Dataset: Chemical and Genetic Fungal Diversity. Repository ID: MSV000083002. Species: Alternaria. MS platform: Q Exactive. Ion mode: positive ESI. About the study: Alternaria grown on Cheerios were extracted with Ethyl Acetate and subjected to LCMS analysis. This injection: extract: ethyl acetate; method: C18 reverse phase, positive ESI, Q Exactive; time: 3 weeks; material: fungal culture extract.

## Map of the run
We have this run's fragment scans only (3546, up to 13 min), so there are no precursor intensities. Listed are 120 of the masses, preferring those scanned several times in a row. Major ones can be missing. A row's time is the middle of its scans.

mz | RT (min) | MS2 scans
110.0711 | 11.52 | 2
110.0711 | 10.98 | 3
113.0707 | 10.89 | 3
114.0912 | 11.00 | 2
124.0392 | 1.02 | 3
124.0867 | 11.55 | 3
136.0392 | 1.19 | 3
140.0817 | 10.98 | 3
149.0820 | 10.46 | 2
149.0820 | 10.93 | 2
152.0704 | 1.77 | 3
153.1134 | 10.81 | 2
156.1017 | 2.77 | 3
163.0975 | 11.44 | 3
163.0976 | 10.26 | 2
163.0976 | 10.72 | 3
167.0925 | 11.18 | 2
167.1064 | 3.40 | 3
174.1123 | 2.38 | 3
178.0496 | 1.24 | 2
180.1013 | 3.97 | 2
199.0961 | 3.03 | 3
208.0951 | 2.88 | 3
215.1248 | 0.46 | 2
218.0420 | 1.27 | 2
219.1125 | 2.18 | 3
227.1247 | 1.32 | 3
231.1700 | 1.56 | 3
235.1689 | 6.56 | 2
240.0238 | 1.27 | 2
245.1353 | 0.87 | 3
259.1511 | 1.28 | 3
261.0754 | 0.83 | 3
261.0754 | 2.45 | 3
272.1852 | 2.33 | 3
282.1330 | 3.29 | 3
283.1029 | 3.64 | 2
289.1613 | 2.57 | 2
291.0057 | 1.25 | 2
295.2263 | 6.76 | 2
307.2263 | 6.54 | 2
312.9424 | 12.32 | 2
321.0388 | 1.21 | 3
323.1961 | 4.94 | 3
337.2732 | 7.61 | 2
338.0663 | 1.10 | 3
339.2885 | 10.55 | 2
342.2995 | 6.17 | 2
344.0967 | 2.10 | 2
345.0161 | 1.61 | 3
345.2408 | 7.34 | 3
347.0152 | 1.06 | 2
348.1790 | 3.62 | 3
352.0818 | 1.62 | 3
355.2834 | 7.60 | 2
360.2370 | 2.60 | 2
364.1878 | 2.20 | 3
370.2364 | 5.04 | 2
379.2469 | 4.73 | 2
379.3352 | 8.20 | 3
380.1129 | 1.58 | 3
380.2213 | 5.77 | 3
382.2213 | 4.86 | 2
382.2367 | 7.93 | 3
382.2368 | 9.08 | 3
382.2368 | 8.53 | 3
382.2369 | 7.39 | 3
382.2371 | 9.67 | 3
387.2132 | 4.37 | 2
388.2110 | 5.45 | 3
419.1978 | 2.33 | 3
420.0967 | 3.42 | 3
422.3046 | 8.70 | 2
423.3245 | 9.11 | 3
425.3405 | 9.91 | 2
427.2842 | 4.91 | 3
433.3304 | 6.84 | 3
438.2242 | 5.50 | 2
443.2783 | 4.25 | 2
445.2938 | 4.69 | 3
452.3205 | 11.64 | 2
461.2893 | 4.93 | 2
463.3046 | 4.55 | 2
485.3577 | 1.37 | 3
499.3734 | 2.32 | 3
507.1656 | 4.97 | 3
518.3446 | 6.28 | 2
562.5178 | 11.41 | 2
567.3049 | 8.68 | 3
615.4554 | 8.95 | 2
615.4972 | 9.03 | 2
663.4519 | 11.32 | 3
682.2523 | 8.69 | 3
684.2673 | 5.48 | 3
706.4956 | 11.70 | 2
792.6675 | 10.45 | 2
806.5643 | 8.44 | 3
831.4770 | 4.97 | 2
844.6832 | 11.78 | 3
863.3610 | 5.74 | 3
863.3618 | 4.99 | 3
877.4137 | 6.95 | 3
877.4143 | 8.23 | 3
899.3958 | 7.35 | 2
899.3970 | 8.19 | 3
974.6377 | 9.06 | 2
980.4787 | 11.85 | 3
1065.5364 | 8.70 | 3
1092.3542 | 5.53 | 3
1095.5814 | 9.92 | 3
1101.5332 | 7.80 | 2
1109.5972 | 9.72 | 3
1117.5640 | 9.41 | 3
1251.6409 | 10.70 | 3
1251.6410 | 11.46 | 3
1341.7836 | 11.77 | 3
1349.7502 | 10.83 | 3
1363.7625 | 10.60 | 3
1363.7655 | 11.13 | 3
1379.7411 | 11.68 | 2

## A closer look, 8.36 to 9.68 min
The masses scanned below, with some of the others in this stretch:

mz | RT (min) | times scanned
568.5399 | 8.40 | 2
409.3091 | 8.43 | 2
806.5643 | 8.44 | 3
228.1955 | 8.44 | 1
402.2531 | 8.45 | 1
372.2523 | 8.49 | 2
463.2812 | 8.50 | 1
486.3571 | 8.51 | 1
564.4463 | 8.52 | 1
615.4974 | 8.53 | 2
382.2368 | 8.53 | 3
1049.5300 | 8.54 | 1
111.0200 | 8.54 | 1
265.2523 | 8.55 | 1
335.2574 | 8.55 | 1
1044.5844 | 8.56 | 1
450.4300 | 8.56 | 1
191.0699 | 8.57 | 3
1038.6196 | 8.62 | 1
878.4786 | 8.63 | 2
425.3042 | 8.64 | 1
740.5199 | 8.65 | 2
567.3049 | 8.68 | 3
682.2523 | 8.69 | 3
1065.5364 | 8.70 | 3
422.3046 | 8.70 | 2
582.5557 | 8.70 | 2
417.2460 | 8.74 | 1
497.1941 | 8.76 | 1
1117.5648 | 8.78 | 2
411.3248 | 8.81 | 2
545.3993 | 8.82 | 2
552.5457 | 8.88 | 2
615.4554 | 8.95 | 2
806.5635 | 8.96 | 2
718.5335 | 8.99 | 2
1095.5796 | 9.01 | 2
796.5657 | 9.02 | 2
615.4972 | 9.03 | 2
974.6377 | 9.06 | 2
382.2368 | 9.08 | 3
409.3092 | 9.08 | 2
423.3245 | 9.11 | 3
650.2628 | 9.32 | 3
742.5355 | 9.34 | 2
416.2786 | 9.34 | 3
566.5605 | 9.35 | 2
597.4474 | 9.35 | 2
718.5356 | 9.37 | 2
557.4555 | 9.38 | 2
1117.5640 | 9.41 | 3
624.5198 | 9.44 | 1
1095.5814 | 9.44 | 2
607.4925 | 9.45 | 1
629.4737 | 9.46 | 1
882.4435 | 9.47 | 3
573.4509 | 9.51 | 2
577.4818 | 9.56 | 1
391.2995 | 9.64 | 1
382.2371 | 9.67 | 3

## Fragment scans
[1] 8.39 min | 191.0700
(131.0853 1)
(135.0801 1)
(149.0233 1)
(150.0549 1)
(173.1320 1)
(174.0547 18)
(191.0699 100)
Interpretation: Likely calcium adduct ion: CaC5H15N2O3+. A better scan would help confirm this. Estimated probability 0.73.

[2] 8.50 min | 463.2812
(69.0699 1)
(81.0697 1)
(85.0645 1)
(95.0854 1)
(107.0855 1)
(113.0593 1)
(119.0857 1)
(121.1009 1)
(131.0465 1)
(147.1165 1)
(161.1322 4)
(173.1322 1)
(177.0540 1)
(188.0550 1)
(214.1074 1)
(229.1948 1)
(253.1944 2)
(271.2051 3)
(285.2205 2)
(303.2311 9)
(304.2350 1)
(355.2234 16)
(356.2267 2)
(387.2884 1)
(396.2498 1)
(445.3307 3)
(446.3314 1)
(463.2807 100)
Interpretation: C28H40NaO4+; most likely C28H40O4 as [M+Na]+. No structure assigned. Estimated probability 0.79.
Assigned peaks:
  81.0697: C6H9+
  85.0645: C5H9O+
  95.0854: C7H11+
  113.0593: C6H9O2+
  121.1009: C9H13+
  131.0465: C7H8NaO+
  147.1165: C11H15+
  161.1322: C12H17+
  177.0540: C10H9O3+
  229.1948: C17H25+
  253.1944: C19H25+
  271.2051: C19H27O+
  285.2205: C20H29O+
  303.2311: C20H31O2+
  355.2234: C21H32NaO3+
  387.2884: C25H39O3+ (loss of C3HNaO)
  463.2807: C28H40NaO4+ (precursor)
Candidates for C28H40O4 [M+Na]+, with the chance of each:
  0.43 Jiangxienone, CC(C)C(C)C=CC(C)C1CCC2C(=CC(=O)OC3(C)CCC=CC3=O)C(=O)CCC21C
  0.57 other

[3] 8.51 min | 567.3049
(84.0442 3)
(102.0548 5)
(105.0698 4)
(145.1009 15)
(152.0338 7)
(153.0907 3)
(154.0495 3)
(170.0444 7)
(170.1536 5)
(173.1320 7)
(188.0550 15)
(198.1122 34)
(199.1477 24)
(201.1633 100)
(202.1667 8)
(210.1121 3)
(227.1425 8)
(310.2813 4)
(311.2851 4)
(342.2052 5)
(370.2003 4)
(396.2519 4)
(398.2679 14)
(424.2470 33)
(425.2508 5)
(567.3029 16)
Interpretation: Best ion formula, uncertain: C32H43N2O7+. Estimated probability 0.58.
Assigned peaks:
  102.0548: C4H8NO2+
  145.1009: C11H13+
  152.0338: C7H6NO3+
  170.0444: C7H8NO4+
  170.1536: C10H20NO+
  173.1320: C13H17+
  188.0550: C7H10NO5+
  198.1122: C10H16NO3+
  199.1477: C15H19+
  201.1633: C15H21+
  227.1425: C16H19O+
  342.2052: C21H28NO3+
  396.2519: C25H34NO3+
  398.2679: C25H36NO3+
  424.2470: C26H34NO4+
  567.3029: C32H43N2O7+ (precursor)

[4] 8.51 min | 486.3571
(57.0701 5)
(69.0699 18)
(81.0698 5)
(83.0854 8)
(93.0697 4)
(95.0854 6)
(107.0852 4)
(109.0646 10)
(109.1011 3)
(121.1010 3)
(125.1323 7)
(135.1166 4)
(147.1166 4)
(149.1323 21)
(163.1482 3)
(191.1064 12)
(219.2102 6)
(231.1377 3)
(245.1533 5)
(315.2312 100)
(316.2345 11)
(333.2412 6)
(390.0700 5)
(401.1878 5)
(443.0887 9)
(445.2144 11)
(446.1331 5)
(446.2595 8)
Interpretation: Best ion formula, uncertain: C30H48NO4+. Another ion of the same compound would help confirm this. Estimated probability 0.71.
Assigned peaks:
  57.0701: C4H9+
  69.0699: C5H9+
  81.0698: C6H9+
  83.0854: C6H11+
  93.0697: C7H9+
  95.0854: C7H11+
  107.0852: C8H11+
  109.0646: C7H9O+
  125.1323: C9H17+
  135.1166: C10H15+
  149.1323: C11H17+
  191.1064: C12H15O2+
  219.2102: C16H27+
  245.1533: C16H21O2+
  315.2312: C21H31O2+
  333.2412: C21H33O3+

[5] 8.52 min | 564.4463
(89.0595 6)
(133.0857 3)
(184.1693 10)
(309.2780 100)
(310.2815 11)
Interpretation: [M+NH4]+ of C30H58O8; probably CCCCCCCCC=CCCCCCCCC(=O)OCCOCCOCCOCCOCCOCCO or a near isomer. Estimated probability 0.72. Class: Fatty Acyls.
Assigned peaks:
  184.1693: C11H22NO+
  309.2780: C20H37O2+

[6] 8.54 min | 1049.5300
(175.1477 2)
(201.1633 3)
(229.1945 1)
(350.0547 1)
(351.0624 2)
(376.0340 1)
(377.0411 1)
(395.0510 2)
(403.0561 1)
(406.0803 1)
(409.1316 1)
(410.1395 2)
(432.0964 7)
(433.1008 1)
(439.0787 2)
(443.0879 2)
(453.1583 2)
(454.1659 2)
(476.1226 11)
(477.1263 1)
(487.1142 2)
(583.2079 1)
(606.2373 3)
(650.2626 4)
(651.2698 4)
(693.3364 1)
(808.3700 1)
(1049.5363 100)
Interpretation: Unassigned.

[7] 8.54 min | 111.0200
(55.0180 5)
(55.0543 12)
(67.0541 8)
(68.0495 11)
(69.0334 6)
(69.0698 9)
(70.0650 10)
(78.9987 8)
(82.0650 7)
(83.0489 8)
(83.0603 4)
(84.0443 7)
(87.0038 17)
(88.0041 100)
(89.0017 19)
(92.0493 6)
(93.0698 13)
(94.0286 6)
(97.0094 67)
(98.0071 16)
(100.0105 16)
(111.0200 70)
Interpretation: Small ions: 55.0180 C3H3O+.

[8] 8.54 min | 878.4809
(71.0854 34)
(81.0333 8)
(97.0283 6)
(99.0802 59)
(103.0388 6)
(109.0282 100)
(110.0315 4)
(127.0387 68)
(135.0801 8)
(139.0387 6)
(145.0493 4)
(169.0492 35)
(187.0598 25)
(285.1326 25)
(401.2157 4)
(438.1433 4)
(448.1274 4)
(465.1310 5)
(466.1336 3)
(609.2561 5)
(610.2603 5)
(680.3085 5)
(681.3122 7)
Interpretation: Small ions: 169.0492 C8H9O4+, 139.0387 C7H7O3+, 135.0801 C9H11O+, 127.0387 C6H7O3+, 109.0282 C6H5O2+, 103.0388 C4H7O3+, 99.0802 C6H11O+, 97.0283 C5H5O2+, 81.0333 C5H5O+, 71.0854 C5H11+.

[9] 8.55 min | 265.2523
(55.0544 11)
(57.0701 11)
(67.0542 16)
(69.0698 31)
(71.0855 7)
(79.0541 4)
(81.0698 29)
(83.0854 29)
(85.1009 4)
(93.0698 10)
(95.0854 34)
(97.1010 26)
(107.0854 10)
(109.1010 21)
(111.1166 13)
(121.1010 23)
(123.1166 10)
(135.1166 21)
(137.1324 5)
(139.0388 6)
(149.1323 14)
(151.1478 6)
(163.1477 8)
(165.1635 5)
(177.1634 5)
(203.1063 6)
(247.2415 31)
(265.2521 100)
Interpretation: [M+H-H2O]+ of FA 18:1, C18H34O2; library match, given at the level the spectrum supports. Belongs to fatty acid.
Assigned peaks:
  55.0544: C4H7+
  57.0701: C4H9+
  67.0542: C5H7+
  69.0698: C5H9+
  71.0855: C5H11+
  79.0541: C6H7+
  81.0698: C6H9+
  83.0854: C6H11+
  85.1009: C6H13+
  93.0698: C7H9+
  95.0854: C7H11+
  97.1010: C7H13+
  107.0854: C8H11+
  109.1010: C8H13+
  111.1166: C8H15+
  121.1010: C9H13+
  123.1166: C9H15+
  135.1166: C10H15+
  137.1324: C10H17+
  149.1323: C11H17+
  151.1478: C11H19+
  163.1477: C12H19+
  165.1635: C12H21+
  177.1634: C13H21+ (loss of C5H12O)
  247.2415: C18H31+ (loss of H2O)
  265.2521: C18H33O+ (precursor)

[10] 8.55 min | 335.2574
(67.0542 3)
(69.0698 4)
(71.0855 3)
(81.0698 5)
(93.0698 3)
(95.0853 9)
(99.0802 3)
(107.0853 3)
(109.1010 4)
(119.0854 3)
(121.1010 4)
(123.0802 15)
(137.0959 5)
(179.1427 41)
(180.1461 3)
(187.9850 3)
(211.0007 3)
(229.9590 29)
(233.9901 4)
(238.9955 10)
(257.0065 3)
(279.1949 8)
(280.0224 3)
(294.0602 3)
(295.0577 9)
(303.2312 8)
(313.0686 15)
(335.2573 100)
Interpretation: Ion formula C21H35O3+; adduct and structure open. Another ion of the same compound would help confirm this. Estimated probability 0.91.
Assigned peaks:
  67.0542: C5H7+
  69.0698: C5H9+
  71.0855: C5H11+
  81.0698: C6H9+
  93.0698: C7H9+
  95.0853: C7H11+
  99.0802: C6H11O+
  107.0853: C8H11+
  109.1010: C8H13+
  119.0854: C9H11+
  121.1010: C9H13+
  123.0802: C8H11O+
  137.0959: C9H13O+
  179.1427: C12H19O+
  279.1949: C17H27O3+ (loss of C4H8)
  303.2312: C20H31O2+ (loss of CH4O)
  335.2573: C21H35O3+ (precursor)

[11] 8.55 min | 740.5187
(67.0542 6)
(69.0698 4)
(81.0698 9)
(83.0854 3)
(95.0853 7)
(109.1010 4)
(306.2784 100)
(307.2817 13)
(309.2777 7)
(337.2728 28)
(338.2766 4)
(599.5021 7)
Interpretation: C41H75NO8P+; most likely C41H74NO8P as [M+H]+. No structure assigned. Estimated probability 0.98. Class: Glycerophospholipids.
Assigned peaks:
  67.0542: C5H7+
  69.0698: C5H9+
  81.0698: C6H9+
  95.0853: C7H11+
  306.2784: C20H36NO+
  309.2777: C20H37O2+
  337.2728: C21H37O3+
  599.5021: C39H67O4+

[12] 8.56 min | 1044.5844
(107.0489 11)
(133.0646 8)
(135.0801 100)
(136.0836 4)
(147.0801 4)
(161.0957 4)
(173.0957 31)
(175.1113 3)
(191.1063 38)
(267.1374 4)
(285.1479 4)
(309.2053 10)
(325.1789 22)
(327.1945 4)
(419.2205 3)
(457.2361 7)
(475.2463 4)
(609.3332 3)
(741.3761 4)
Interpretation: C63H82NO12+; most likely C63H78O12 as [M+NH4]+. No structure assigned. Estimated probability 0.77.
Assigned peaks:
  107.0489: C7H7O+
  133.0646: C9H9O+
  135.0801: C9H11O+
  147.0801: C10H11O+
  173.0957: C12H13O+
  191.1063: C12H15O2+
  309.2053: C18H29O4+
  325.1789: C21H25O3+
  457.2361: C30H33O4+

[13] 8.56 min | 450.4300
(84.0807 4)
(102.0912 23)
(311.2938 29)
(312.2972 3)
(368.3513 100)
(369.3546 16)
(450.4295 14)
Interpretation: Ion formula C29H56NO2+; adduct and structure open. Estimated probability 0.97.
Assigned peaks:
  84.0807: C5H10N+
  102.0912: C5H12NO+
  311.2938: C20H39O2+
  368.3513: C23H46NO2+ (loss of C6H10)
  450.4295: C29H56NO2+ (precursor)

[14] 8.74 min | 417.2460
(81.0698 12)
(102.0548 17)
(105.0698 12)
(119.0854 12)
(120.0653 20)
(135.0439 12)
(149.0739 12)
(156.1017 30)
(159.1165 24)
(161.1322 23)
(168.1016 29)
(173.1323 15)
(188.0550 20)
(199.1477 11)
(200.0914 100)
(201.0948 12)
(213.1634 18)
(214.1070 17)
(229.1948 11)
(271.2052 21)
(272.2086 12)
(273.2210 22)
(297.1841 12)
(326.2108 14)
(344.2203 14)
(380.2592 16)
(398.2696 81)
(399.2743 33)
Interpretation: Best ion formula, uncertain: C24H34NO5+. What was isolated is the M+1 isotope of that ion. Estimated probability 0.55.

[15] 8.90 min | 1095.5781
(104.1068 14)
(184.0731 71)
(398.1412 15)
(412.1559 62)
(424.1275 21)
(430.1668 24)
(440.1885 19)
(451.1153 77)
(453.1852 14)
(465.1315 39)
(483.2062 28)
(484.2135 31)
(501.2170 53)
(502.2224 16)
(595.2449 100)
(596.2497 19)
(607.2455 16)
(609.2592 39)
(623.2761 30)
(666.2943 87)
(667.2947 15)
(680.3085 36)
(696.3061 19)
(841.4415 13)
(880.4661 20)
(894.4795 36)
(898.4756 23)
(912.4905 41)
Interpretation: Small ions: 104.1068 C5H14NO+.

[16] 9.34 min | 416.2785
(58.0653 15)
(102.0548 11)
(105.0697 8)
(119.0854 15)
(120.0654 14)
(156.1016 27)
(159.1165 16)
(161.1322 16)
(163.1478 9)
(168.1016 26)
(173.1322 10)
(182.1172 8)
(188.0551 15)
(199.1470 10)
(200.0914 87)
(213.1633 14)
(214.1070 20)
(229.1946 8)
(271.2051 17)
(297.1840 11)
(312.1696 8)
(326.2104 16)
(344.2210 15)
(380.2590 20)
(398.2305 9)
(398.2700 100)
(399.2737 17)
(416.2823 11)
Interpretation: C25H38NO4+; most likely C25H37NO4 as [M+H]+. No structure assigned. Estimated probability 0.97.
Assigned peaks:
  58.0653: C3H8N+
  102.0548: C4H8NO2+
  105.0697: C8H9+
  119.0854: C9H11+
  120.0654: C4H10NO3+
  156.1016: C8H14NO2+
  159.1165: C12H15+
  161.1322: C12H17+
  163.1478: C12H19+
  168.1016: C9H14NO2+
  173.1322: C13H17+
  182.1172: C10H16NO2+
  199.1470: C15H19+
  200.0914: C9H14NO4+
  213.1633: C16H21+
  214.1070: C10H16NO4+
  229.1946: C17H25+
  271.2051: C19H27O+
  297.1840: C20H25O2+
  326.2104: C21H28NO2+ (loss of C4H10O2)
  344.2210: C21H30NO3+ (loss of C4H8O)
  380.2590: C25H34NO2+ (loss of 2 H2O)
  416.2823: C25H38NO4+ (precursor)
Candidates for C25H37NO4 [M+H]+, with the chance of each:
  0.22 CC1CC(C)C2C(C=CC(C3(C)OC3C)C2C(=O)C2=C(O)N(C)C(C(C)C)C2=O)C1
  0.78 other

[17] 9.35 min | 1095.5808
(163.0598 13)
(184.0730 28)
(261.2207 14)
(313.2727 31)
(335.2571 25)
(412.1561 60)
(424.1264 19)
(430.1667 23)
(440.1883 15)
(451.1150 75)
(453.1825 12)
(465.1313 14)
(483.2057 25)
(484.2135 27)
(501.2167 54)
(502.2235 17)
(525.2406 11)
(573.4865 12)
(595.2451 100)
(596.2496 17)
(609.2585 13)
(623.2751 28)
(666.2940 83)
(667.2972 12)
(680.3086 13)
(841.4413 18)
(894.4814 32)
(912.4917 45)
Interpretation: Small ions: 163.0598 C6H11O5+.

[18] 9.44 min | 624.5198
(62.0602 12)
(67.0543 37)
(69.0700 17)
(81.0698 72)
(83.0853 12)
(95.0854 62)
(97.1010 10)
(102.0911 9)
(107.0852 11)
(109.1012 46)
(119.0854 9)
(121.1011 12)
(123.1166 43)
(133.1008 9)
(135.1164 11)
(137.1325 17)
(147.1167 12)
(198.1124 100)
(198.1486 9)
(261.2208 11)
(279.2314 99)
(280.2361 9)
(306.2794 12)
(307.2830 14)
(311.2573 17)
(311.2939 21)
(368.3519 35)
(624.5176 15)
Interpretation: Candidate ion formulas, none certain: C37H70NO6+, score 0.59. Under C37H70NO6+: fragments: 368.3519 C23H46NO2+, 311.2939 C20H39O2+, 311.2573 C19H35O3+, 306.2794 C20H36NO+, 279.2314 C18H31O2+, 261.2208 C18H29O+, 198.1486 C11H20NO2+, 198.1124 C10H16NO3+, 147.1167 C11H15+, 137.1325 C10H17+, 135.1164 C10H15+, 133.1008 C10H13+, 123.1166 C9H15+, 121.1011 C9H13+, 119.0854 C9H11+, 109.1012 C8H13+, 107.0852 C8H11+, 97.1010 C7H13+, 95.0854 C7H11+, 83.0853 C6H11+, 81.0698 C6H9+, 69.0700 C5H9+, 67.0543 C5H7+.

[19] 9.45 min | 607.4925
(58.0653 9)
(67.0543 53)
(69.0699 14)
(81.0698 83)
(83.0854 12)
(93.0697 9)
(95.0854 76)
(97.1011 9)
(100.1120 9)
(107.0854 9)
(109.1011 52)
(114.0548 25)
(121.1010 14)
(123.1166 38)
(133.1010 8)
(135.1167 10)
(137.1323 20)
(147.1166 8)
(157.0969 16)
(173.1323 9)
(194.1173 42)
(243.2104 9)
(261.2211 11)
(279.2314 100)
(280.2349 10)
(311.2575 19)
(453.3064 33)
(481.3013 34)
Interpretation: Best ion formula, uncertain: C37H67O6+.
Assigned peaks:
  67.0543: C5H7+
  69.0699: C5H9+
  81.0698: C6H9+
  83.0854: C6H11+
  93.0697: C7H9+
  95.0854: C7H11+
  97.1011: C7H13+
  107.0854: C8H11+
  109.1011: C8H13+
  121.1010: C9H13+
  123.1166: C9H15+
  133.1010: C10H13+
  135.1167: C10H15+
  137.1323: C10H17+
  147.1166: C11H15+
  173.1323: C13H17+
  243.2104: C18H27+
  261.2211: C18H29O+
  279.2314: C18H31O2+
  311.2575: C19H35O3+

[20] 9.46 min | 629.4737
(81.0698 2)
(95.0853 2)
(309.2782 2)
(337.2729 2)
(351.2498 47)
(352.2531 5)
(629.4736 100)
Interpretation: Best ion formula, uncertain: C37H66NaO6+. Estimated probability 0.66.
Assigned peaks:
  81.0698: C6H9+
  337.2729: C21H37O3+
  351.2498: C19H36NaO4+
  629.4736: C37H66NaO6+ (precursor)

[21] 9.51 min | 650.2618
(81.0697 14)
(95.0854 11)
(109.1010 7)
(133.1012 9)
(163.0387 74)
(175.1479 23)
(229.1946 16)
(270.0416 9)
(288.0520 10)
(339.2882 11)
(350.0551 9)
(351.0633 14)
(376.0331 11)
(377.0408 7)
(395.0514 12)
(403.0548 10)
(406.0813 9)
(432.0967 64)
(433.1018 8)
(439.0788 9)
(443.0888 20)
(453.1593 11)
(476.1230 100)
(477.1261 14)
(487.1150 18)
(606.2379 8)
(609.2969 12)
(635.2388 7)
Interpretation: Small ions: 133.1012 C10H13+, 109.1010 C8H13+, 95.0854 C7H11+, 81.0697 C6H9+.

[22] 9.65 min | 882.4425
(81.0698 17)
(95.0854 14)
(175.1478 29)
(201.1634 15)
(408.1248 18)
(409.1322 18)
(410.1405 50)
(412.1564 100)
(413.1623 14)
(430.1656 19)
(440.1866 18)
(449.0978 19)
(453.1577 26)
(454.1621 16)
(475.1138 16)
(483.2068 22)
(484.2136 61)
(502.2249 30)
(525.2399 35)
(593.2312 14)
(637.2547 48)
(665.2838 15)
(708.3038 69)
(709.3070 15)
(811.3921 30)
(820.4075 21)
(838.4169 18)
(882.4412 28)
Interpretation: Small ions: 95.0854 C7H11+, 81.0698 C6H9+.

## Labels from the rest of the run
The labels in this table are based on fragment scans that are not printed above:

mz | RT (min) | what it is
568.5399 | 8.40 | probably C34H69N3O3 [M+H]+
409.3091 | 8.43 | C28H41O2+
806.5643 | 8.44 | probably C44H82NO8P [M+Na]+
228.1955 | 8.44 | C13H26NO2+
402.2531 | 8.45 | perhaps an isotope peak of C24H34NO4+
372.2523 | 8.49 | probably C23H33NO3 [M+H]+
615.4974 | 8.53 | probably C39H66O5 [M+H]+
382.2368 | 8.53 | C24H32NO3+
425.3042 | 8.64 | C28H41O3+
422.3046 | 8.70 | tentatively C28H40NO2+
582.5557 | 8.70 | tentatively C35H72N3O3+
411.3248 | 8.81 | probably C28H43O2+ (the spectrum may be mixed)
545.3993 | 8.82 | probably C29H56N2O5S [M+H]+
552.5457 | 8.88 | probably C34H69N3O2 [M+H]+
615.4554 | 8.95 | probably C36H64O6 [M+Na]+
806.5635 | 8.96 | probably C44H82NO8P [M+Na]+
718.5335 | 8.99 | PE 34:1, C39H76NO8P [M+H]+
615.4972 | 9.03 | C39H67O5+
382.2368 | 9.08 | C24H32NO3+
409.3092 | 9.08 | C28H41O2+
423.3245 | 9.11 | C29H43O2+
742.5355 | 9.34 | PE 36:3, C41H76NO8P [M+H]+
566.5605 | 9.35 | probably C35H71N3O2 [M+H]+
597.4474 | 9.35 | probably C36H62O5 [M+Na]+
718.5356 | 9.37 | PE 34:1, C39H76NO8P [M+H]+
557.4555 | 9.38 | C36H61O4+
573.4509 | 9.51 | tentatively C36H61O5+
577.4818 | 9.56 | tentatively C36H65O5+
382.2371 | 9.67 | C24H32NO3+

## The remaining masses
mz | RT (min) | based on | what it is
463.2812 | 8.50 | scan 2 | probably C28H40O4 [M+Na]+
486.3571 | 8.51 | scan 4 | tentatively C30H48NO4+
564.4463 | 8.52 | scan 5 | likely CCCCCCCCC=CCCCCCCCC(=O)OCCOCCOCCOCCOCCOCCO or an isomer, C30H58O8 [M+NH4]+, usually a lab contaminant
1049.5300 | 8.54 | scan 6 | not assigned
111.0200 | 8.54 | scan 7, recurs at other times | not assigned (perhaps background, or a peak's tail)
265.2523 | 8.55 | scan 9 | putatively FA 18:1, C18H34O2 [M+H-H2O]+
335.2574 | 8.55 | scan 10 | probably C21H35O3+
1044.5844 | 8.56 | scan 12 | probably C63H78O12 [M+NH4]+
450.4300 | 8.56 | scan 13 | C29H56NO2+
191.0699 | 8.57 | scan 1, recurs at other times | probably a calcium adduct ion (perhaps background, or a peak's tail)
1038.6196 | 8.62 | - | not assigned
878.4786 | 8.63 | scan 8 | not assigned
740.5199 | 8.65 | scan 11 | probably C41H74NO8P [M+H]+
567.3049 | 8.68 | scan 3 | tentatively C32H43N2O7+
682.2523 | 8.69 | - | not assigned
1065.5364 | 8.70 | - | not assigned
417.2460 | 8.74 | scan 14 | perhaps an isotope peak of C24H34NO5+
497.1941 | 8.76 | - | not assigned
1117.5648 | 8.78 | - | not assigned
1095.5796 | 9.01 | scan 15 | not assigned
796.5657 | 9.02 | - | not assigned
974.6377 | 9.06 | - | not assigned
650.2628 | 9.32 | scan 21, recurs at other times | not assigned (perhaps background, or a peak's tail)
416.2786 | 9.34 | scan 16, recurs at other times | probably C25H37NO4 [M+H]+ (perhaps background, or a peak's tail)
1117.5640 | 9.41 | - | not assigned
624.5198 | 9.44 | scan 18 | not assigned
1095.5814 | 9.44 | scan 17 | not assigned
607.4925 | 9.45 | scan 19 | tentatively C37H67O6+
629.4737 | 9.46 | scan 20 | tentatively C37H66NaO6+
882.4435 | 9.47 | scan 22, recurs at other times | not assigned (perhaps background, or a peak's tail)
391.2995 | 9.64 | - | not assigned